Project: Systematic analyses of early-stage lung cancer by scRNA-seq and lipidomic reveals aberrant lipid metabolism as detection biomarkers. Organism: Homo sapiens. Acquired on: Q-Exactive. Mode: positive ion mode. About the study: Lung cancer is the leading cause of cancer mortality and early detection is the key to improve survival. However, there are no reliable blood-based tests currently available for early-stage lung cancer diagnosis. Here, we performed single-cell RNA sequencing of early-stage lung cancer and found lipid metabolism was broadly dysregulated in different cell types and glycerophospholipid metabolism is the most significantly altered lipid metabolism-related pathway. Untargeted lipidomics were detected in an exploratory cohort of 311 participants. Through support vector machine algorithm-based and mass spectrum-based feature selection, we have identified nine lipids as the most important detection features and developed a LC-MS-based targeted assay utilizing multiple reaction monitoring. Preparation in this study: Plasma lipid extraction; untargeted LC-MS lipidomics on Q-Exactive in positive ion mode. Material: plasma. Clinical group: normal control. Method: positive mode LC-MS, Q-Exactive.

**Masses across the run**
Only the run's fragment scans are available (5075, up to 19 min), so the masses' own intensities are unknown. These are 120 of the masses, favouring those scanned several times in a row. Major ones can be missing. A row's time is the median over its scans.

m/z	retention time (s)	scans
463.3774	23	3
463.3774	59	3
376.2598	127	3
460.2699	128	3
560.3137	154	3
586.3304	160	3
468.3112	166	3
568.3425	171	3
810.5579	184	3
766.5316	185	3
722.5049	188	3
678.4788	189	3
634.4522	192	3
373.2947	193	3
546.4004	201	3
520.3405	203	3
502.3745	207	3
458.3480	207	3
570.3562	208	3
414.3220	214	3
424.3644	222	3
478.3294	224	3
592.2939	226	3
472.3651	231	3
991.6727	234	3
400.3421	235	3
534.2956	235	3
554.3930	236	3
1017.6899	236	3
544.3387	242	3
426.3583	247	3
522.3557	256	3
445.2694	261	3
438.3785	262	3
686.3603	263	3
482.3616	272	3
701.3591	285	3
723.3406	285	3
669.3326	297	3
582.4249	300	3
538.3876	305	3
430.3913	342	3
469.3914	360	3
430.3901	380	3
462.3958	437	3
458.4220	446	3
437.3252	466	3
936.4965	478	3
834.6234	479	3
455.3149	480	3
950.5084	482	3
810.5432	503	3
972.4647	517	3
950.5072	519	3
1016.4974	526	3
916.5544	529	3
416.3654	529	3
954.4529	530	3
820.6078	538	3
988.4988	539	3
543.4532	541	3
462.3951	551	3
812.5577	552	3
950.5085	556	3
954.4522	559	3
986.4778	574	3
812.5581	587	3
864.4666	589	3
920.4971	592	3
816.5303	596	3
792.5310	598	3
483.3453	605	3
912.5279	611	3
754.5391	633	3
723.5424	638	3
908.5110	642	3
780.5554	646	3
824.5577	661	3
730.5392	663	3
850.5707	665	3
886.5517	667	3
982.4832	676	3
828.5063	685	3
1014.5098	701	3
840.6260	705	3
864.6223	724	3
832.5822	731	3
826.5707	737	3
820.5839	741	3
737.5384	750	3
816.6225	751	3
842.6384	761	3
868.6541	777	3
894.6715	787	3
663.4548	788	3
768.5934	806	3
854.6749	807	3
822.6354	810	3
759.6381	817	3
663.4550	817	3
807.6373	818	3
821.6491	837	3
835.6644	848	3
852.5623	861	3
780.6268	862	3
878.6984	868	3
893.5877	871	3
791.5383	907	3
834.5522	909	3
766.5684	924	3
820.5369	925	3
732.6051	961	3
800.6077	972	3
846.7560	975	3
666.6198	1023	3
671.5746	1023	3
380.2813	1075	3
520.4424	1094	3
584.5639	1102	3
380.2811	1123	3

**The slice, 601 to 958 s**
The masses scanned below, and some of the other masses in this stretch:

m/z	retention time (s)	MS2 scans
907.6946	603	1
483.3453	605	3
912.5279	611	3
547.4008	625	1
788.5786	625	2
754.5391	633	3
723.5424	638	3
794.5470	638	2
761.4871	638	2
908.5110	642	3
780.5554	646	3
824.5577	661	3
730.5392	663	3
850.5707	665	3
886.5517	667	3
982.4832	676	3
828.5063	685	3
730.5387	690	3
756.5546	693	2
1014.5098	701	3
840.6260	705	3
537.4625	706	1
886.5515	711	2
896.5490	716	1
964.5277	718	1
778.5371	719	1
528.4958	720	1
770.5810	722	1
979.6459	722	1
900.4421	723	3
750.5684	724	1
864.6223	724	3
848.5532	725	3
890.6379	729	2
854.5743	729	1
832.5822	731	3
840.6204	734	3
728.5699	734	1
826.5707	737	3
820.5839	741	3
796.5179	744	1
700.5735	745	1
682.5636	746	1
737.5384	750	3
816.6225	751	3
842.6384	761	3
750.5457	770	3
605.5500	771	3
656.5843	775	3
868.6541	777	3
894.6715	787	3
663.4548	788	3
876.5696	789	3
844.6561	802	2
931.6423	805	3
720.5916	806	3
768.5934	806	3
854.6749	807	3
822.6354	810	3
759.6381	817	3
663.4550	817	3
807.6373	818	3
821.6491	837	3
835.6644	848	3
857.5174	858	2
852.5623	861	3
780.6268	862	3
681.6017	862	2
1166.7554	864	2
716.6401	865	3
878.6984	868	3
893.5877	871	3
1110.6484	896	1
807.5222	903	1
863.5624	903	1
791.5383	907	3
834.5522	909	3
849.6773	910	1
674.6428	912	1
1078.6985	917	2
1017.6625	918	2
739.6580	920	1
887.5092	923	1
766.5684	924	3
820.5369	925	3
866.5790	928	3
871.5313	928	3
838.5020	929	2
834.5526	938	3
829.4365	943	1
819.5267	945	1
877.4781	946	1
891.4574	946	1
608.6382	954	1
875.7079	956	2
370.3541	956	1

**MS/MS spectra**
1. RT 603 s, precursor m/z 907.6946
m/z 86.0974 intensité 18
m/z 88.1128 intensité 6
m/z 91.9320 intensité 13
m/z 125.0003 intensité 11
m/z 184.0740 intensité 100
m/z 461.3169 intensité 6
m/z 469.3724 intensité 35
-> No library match. No formula scored well. Fragments with one fitting formula: 88.1128 C5H14N+, 86.0974 C5H12N+.

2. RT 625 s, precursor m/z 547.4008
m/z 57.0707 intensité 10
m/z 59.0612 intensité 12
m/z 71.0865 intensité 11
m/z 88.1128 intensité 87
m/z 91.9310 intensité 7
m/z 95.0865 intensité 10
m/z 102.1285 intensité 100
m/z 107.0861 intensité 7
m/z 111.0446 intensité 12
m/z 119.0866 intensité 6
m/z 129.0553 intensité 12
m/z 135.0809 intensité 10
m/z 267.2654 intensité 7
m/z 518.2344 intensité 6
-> Tentative composition C33H55O6+. The call may need more than this one scan. Much of the strong signal is not assigned to this ion.

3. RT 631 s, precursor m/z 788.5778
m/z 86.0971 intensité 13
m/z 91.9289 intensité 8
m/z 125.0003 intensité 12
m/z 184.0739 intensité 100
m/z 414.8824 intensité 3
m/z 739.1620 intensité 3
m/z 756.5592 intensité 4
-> Tentative composition C43H83NO9P+.
Annotated peaks:
  86.0971: C5H12N+
  125.0003: C2H6O4P+
  184.0739: C5H15NO4P+
  756.5592: C42H79NO8P+ (CH4O lost)

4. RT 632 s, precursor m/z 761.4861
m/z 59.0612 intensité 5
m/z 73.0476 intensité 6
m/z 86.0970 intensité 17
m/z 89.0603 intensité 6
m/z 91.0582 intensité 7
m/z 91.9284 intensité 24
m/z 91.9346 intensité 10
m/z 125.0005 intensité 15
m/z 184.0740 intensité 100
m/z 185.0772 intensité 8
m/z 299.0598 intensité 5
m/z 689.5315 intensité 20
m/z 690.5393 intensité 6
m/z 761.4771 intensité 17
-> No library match. No formula scored well. Fragments with one fitting formula: 89.0603 C4H9O2+, 86.0970 C5H12N+, 59.0612 C2H7N2+.

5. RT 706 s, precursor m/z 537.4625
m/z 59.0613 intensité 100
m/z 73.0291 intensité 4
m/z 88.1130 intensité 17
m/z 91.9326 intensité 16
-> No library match. Ranked ion formulas (unconfirmed): C32H61N2O4+ 0.61. Under C32H61N2O4+: fragment formulas: 88.1130 C5H14N+, 73.0291 C3H5O2+, 59.0613 C2H7N2+.

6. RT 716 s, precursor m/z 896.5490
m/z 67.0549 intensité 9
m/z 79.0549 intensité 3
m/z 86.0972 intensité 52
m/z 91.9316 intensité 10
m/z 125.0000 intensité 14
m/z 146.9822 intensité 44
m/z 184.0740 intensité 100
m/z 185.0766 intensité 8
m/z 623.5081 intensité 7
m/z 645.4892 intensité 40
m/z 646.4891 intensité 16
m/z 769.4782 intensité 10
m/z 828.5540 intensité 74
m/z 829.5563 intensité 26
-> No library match. No formula scored well. Fragments with one fitting formula: 86.0972 C5H12N+, 67.0549 C5H7+.

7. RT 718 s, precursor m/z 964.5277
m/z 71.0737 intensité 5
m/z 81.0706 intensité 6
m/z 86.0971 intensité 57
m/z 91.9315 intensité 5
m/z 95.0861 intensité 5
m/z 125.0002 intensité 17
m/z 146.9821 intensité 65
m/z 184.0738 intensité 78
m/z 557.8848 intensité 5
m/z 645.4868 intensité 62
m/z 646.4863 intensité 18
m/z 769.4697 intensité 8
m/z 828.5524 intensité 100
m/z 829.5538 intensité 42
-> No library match. No formula scored well. Fragments with one fitting formula: 95.0861 C7H11+, 86.0971 C5H12N+, 81.0706 C6H9+.

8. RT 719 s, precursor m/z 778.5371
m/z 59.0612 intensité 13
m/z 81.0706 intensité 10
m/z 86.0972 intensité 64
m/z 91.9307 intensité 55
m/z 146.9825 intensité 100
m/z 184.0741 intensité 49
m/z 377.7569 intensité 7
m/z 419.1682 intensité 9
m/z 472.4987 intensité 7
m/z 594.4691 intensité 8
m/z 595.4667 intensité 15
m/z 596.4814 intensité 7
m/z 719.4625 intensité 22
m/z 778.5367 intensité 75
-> Ion C42H78NNaO8P+, likely [M+Na]+ of C42H78NO8P; structure open. Likely class: Glycerophospholipids.
Annotated peaks:
  81.0706: C6H9+
  86.0972: C5H12N+
  146.9825: C2H5NaO4P+
  719.4625: C39H69NaO8P+ (C3H9N lost)
  778.5367: precursor

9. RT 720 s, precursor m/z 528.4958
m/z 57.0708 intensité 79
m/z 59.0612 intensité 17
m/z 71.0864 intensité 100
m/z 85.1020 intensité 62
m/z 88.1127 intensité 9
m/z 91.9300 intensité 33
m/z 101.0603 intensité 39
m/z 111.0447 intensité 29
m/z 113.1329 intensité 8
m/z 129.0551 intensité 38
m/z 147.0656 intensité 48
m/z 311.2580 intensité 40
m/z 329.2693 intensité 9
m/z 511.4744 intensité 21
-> Ion C32H66NO4+, likely [M+NH4]+ of C32H62O4; structure open. Likely class: Fatty Acyls.
Annotated peaks:
  57.0708: C4H9+
  71.0864: C5H11+
  85.1020: C6H13+
  101.0603: C5H9O2+
  111.0447: C6H7O2+
  113.1329: C8H17+
  129.0551: C6H9O3+
  147.0656: C6H11O4+
  329.2693: C19H37O4+
  511.4744: C32H63O4+ (NH3 lost)
Possible structures for C32H62O4 [M+NH4]+ (probability):
  bis(11-methyldodecyl) hexanedioate, CC(C)CCCCCCCCCCOC(=O)CCCCC(=O)OCCCCCCCCCCC(C)C, p=0.16
  ditridecyl hexanedioate, CCCCCCCCCCCCCOC(=O)CCCCC(=O)OCCCCCCCCCCCCC, p=0.12
  none of these, p=0.72

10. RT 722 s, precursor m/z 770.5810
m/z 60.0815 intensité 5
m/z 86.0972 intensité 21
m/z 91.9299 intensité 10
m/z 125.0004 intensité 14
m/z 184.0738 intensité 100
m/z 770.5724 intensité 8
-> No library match. No formula scored well. Fragments with one fitting formula: 86.0972 C5H12N+, 60.0815 C3H10N+.

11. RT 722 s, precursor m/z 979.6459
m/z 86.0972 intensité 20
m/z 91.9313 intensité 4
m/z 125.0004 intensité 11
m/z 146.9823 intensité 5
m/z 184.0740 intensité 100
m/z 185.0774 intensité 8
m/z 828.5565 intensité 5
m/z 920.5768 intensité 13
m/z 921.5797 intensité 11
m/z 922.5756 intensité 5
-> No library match. No formula scored well. Losses from the precursor: C3H9N to 920.5768. Fragments with one fitting formula: 86.0972 C5H12N+.

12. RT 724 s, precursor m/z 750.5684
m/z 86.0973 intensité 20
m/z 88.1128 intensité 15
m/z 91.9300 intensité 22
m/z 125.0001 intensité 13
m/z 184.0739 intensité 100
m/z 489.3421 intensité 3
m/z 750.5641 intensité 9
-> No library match. Ranked ion formulas (unconfirmed): C40H81NO9P+ 0.29. Fragments with one fitting formula: 88.1128 C5H14N+, 86.0973 C5H12N+.

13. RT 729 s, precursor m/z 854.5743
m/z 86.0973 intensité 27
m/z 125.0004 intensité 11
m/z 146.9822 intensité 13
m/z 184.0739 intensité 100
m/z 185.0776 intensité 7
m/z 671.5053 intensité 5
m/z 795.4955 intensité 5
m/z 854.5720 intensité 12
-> Tentative composition C48H82NNaO8P+. Another ion of the same compound would help confirm this.
Annotated peaks:
  86.0973: C5H12N+
  146.9822: C2H5NaO4P+
  795.4955: C45H73NaO8P+ (C3H9N lost)
  854.5720: precursor

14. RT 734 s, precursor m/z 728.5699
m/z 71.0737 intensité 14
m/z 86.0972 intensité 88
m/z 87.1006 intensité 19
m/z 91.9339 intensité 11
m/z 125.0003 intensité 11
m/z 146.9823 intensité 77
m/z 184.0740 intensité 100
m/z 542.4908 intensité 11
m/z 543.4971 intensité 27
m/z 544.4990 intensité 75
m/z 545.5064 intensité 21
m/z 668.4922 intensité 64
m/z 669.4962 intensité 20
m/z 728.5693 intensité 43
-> Tentative composition C40H79N3O6P+.
Annotated peaks:
  86.0972: C5H12N+
  728.5693: precursor

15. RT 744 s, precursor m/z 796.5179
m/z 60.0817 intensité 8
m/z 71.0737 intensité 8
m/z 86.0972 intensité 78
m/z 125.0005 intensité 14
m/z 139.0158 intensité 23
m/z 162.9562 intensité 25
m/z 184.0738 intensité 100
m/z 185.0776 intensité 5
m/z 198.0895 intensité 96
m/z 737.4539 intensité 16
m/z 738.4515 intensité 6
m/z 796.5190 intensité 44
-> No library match. No formula scored well. Fragments with one fitting formula: 86.0972 C5H12N+, 60.0817 C3H10N+.

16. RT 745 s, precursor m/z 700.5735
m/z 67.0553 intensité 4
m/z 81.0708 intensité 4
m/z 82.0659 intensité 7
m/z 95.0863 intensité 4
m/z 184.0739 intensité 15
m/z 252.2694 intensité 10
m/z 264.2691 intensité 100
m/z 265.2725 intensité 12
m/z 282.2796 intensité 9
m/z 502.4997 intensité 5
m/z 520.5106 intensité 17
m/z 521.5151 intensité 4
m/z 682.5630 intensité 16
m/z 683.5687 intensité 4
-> Fragments are those of a hexosylceramide. Mass fits HexCer 18:1;O2/16:0, C40H77NO8, as [M+H]+. Double-bond positions are not determined.
Annotated peaks:
  81.0708: C6H9+
  82.0659: C5H8N+
  252.2694: C17H34N+
  264.2691: C18H34N+
  282.2796: C18H36NO+
  502.4997: C34H64NO+
  520.5106: C34H66NO2+
  682.5630: C40H76NO7+ (H2O lost)

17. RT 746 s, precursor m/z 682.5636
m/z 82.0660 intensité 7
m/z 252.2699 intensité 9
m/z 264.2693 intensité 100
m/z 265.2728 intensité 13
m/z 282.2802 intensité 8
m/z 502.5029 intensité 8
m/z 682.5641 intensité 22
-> Appears at about the same time as scan 16, and the two masses fit one molecule, C40H77NO8, as [M+H]+ there and [M+H-H2O]+ here. So this ion is probably C40H76NO7+.
Annotated peaks:
  82.0660: C5H8N+
  252.2699: C17H34N+
  264.2693: C18H34N+
  282.2802: C18H36NO+
  502.5029: C34H64NO+
  682.5641: precursor

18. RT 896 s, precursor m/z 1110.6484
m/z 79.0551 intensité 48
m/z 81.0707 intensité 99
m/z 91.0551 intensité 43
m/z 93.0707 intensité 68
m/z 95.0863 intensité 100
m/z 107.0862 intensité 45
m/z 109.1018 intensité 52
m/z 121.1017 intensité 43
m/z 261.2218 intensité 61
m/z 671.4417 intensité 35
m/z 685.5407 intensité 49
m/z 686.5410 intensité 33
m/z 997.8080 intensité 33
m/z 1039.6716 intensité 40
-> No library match. No formula scored well. Fragments with one fitting formula: 109.1018 C8H13+, 107.0862 C8H11+, 95.0863 C7H11+, 93.0707 C7H9+, 91.0551 C7H7+, 81.0707 C6H9+, 79.0551 C6H7+. Possible markers: 91.0551 (benzyl or tropylium).

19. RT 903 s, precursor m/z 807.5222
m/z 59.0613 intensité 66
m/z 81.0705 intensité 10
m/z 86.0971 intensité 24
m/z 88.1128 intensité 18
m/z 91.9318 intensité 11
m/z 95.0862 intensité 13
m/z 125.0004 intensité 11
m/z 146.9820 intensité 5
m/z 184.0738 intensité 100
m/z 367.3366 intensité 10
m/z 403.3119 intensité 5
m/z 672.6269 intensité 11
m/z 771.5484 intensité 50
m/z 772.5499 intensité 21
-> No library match. No formula scored well. Losses from the precursor: HCl to 771.5484. Fragments with one fitting formula: 95.0862 C7H11+, 88.1128 C5H14N+, 86.0971 C5H12N+, 81.0705 C6H9+, 59.0613 C2H7N2+.

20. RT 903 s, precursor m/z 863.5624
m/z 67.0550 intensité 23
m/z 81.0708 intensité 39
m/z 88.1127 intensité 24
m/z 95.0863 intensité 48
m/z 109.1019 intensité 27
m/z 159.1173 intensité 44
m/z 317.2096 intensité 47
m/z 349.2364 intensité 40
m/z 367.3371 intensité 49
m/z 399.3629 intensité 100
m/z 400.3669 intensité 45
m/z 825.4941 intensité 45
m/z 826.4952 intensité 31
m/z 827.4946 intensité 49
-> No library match. No formula scored well. Fragments with one fitting formula: 109.1019 C8H13+, 95.0863 C7H11+, 88.1127 C5H14N+, 81.0708 C6H9+, 67.0550 C5H7+.

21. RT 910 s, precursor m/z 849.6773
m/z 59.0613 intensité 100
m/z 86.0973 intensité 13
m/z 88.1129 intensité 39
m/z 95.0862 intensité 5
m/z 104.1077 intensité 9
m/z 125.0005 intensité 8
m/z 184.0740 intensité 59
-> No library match. No formula scored well. Fragments with one fitting formula: 104.1077 C5H14NO+, 95.0862 C7H11+, 88.1129 C5H14N+, 86.0973 C5H12N+, 59.0613 C2H7N2+.

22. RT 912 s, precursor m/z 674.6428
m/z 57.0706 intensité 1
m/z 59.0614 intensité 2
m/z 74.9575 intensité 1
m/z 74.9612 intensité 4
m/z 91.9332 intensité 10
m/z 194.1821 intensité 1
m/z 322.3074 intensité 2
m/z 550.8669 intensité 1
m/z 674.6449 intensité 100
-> Ion formula C42H85NNaO3+; adduct and structure open. Another ion of the same compound would help confirm this.

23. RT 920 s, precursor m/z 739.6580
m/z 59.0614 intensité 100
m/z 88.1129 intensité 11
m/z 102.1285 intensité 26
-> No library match. Ranked ion formulas (unconfirmed): C44H87N2O6+ 0.24. Fragments with one fitting formula: 102.1285 C6H16N+, 88.1129 C5H14N+, 59.0614 C2H7N2+.

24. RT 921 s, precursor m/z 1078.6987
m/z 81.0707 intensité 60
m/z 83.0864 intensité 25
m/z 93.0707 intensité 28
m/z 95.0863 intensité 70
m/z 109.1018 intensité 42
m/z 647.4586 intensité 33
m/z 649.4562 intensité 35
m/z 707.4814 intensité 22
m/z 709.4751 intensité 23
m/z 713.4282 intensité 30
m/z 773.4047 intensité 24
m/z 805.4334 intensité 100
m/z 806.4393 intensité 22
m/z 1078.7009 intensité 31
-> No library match. No formula scored well. Fragments with one fitting formula: 109.1018 C8H13+, 95.0863 C7H11+, 93.0707 C7H9+, 83.0864 C6H11+, 81.0707 C6H9+.

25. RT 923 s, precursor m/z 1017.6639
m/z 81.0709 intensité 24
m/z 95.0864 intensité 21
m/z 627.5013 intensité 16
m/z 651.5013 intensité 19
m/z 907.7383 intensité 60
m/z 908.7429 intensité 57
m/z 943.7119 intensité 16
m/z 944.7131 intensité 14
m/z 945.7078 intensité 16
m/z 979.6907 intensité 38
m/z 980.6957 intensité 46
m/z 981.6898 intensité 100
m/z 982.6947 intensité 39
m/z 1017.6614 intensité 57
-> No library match. No formula scored well. Losses from the precursor: HCl to 981.6898. Fragments with one fitting formula: 95.0864 C7H11+, 81.0709 C6H9+.

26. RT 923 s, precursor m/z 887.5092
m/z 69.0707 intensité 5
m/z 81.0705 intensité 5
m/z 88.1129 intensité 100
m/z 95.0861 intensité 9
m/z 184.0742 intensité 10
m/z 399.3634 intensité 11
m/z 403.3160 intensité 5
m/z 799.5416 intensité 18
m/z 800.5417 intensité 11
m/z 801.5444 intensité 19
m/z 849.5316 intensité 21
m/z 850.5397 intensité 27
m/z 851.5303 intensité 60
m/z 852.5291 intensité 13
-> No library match. No formula scored well. Fragments with one fitting formula: 95.0861 C7H11+, 88.1129 C5H14N+, 81.0705 C6H9+.

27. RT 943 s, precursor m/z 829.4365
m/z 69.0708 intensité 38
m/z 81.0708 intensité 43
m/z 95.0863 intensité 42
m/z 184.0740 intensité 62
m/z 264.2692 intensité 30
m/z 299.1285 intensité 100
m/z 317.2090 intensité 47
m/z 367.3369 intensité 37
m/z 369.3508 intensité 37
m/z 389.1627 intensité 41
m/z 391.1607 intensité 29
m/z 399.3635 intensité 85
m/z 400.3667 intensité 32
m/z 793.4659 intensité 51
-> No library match. No formula scored well. Losses from the precursor: HCl to 793.4659. Fragments with one fitting formula: 95.0863 C7H11+, 81.0708 C6H9+, 69.0708 C5H9+.

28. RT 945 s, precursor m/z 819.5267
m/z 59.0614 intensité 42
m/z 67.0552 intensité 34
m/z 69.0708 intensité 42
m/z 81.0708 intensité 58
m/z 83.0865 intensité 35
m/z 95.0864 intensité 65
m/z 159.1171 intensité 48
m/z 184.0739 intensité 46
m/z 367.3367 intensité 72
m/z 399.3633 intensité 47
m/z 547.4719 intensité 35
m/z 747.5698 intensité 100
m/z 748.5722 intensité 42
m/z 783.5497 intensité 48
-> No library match. No formula scored well. Losses from the precursor: HCl to 783.5497. Fragments with one fitting formula: 95.0864 C7H11+, 83.0865 C6H11+, 81.0708 C6H9+, 69.0708 C5H9+, 67.0552 C5H7+, 59.0614 C2H7N2+.

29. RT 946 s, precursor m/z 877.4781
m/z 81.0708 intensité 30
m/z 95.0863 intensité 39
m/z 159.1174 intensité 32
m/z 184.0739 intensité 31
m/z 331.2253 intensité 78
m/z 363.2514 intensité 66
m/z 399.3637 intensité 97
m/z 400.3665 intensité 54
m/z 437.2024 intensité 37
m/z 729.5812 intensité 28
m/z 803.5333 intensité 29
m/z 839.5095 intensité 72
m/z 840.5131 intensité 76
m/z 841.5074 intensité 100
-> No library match. No formula scored well. Losses from the precursor: HCl to 841.5074. Fragments with one fitting formula: 95.0863 C7H11+, 81.0708 C6H9+.

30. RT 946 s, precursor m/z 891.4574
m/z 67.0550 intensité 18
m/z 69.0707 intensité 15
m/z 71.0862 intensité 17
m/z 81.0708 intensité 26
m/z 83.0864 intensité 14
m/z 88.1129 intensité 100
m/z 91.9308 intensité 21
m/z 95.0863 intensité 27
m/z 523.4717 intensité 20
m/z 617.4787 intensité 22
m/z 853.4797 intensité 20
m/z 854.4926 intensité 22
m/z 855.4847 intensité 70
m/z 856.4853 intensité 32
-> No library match. No formula scored well. Losses from the precursor: HCl to 855.4847. Fragments with one fitting formula: 95.0863 C7H11+, 88.1129 C5H14N+, 83.0864 C6H11+, 81.0708 C6H9+, 71.0862 C5H11+, 69.0707 C5H9+, 67.0550 C5H7+.

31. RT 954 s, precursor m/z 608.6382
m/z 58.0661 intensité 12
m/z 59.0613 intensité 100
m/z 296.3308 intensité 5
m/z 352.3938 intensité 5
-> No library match. No formula scored well. Fragments with one fitting formula: 59.0613 C2H7N2+, 58.0661 C3H8N+.

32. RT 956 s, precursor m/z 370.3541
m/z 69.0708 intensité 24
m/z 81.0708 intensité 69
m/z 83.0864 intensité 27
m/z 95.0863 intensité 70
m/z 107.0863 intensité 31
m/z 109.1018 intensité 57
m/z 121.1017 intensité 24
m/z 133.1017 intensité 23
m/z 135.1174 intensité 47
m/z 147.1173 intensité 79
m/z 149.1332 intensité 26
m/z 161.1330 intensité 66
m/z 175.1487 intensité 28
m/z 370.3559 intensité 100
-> Ion formula C27H45+; adduct and structure open. Likely class: Steroids and steroid derivatives. The selected precursor is its M+1 isotope peak.

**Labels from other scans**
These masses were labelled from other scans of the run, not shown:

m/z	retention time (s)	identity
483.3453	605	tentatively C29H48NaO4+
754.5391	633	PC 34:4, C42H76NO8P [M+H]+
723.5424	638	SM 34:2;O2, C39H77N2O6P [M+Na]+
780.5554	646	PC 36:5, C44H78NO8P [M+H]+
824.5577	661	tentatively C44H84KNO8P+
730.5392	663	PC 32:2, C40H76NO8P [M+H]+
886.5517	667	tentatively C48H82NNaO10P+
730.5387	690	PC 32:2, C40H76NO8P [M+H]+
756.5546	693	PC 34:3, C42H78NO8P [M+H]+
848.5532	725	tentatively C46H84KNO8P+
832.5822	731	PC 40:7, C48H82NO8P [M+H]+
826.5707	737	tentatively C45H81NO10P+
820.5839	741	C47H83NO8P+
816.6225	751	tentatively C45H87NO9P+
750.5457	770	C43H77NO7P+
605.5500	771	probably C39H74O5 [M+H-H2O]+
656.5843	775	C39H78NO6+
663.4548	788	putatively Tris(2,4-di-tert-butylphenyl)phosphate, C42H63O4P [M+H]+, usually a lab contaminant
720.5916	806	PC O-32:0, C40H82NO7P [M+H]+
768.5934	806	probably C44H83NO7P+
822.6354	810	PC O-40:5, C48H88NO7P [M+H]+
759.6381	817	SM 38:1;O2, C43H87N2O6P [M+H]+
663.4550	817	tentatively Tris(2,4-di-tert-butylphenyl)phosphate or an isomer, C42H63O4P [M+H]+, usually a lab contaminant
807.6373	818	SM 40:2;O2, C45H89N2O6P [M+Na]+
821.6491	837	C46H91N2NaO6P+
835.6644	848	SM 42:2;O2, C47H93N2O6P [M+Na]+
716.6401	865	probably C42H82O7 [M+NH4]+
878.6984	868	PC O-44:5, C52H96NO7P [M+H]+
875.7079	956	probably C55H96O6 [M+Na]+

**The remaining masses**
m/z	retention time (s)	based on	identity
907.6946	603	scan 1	not assigned
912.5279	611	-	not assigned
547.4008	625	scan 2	tentatively C33H55O6+ (the spectrum may be mixed)
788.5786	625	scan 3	tentatively C43H83NO9P+
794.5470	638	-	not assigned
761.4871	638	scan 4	not assigned
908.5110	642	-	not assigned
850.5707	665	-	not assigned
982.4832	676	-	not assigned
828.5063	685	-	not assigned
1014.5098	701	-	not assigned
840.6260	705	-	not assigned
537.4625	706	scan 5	not assigned
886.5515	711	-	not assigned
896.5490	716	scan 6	not assigned
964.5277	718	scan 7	not assigned
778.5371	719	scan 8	probably C42H78NO8P [M+Na]+
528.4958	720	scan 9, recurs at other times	probably C32H62O4 [M+NH4]+ (perhaps background, or a peak's tail)
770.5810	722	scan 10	not assigned
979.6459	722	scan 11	not assigned
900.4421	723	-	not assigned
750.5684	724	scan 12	not assigned
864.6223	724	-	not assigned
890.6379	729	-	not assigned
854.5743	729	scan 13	tentatively C48H82NNaO8P+
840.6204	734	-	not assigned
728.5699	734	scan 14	tentatively C40H79N3O6P+
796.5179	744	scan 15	not assigned
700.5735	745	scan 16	HexCer 18:1;O2/16:0, C40H77NO8 [M+H]+
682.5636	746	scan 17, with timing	probably [M+H-H2O]+ of the molecule that gives 700.5735 (HexCer 18:1;O2/16:0)
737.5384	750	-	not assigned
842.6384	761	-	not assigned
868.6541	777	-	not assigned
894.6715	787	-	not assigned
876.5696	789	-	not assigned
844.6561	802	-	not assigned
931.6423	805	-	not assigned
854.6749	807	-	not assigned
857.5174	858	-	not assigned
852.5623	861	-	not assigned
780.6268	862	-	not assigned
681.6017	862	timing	probably [M+H-H2O]+ of the molecule that gives 716.6401 (C42H82O7)
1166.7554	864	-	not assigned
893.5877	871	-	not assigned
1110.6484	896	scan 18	not assigned
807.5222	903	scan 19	not assigned
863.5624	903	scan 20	not assigned
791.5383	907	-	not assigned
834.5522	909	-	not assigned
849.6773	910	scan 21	not assigned
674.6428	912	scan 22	probably C42H85NNaO3+
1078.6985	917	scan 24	not assigned
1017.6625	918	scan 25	not assigned
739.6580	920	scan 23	not assigned
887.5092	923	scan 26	not assigned
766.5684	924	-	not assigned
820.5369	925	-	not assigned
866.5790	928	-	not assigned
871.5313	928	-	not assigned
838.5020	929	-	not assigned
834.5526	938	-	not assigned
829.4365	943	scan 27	not assigned
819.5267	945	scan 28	not assigned
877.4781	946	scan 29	not assigned
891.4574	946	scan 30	not assigned
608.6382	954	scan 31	not assigned
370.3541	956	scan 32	perhaps an isotope peak of C27H45+

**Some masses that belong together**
- At 745 s, 2 masses probably come from one molecule, HexCer 18:1;O2/16:0 (C40H77NO8): 700.5735 [M+H]+ and 682.5636 [M+H-H2O]+.
- At 865 s, 2 masses probably come from one molecule, C42H82O7: 716.6401 [M+NH4]+ and 681.6017 [M+H-H2O]+.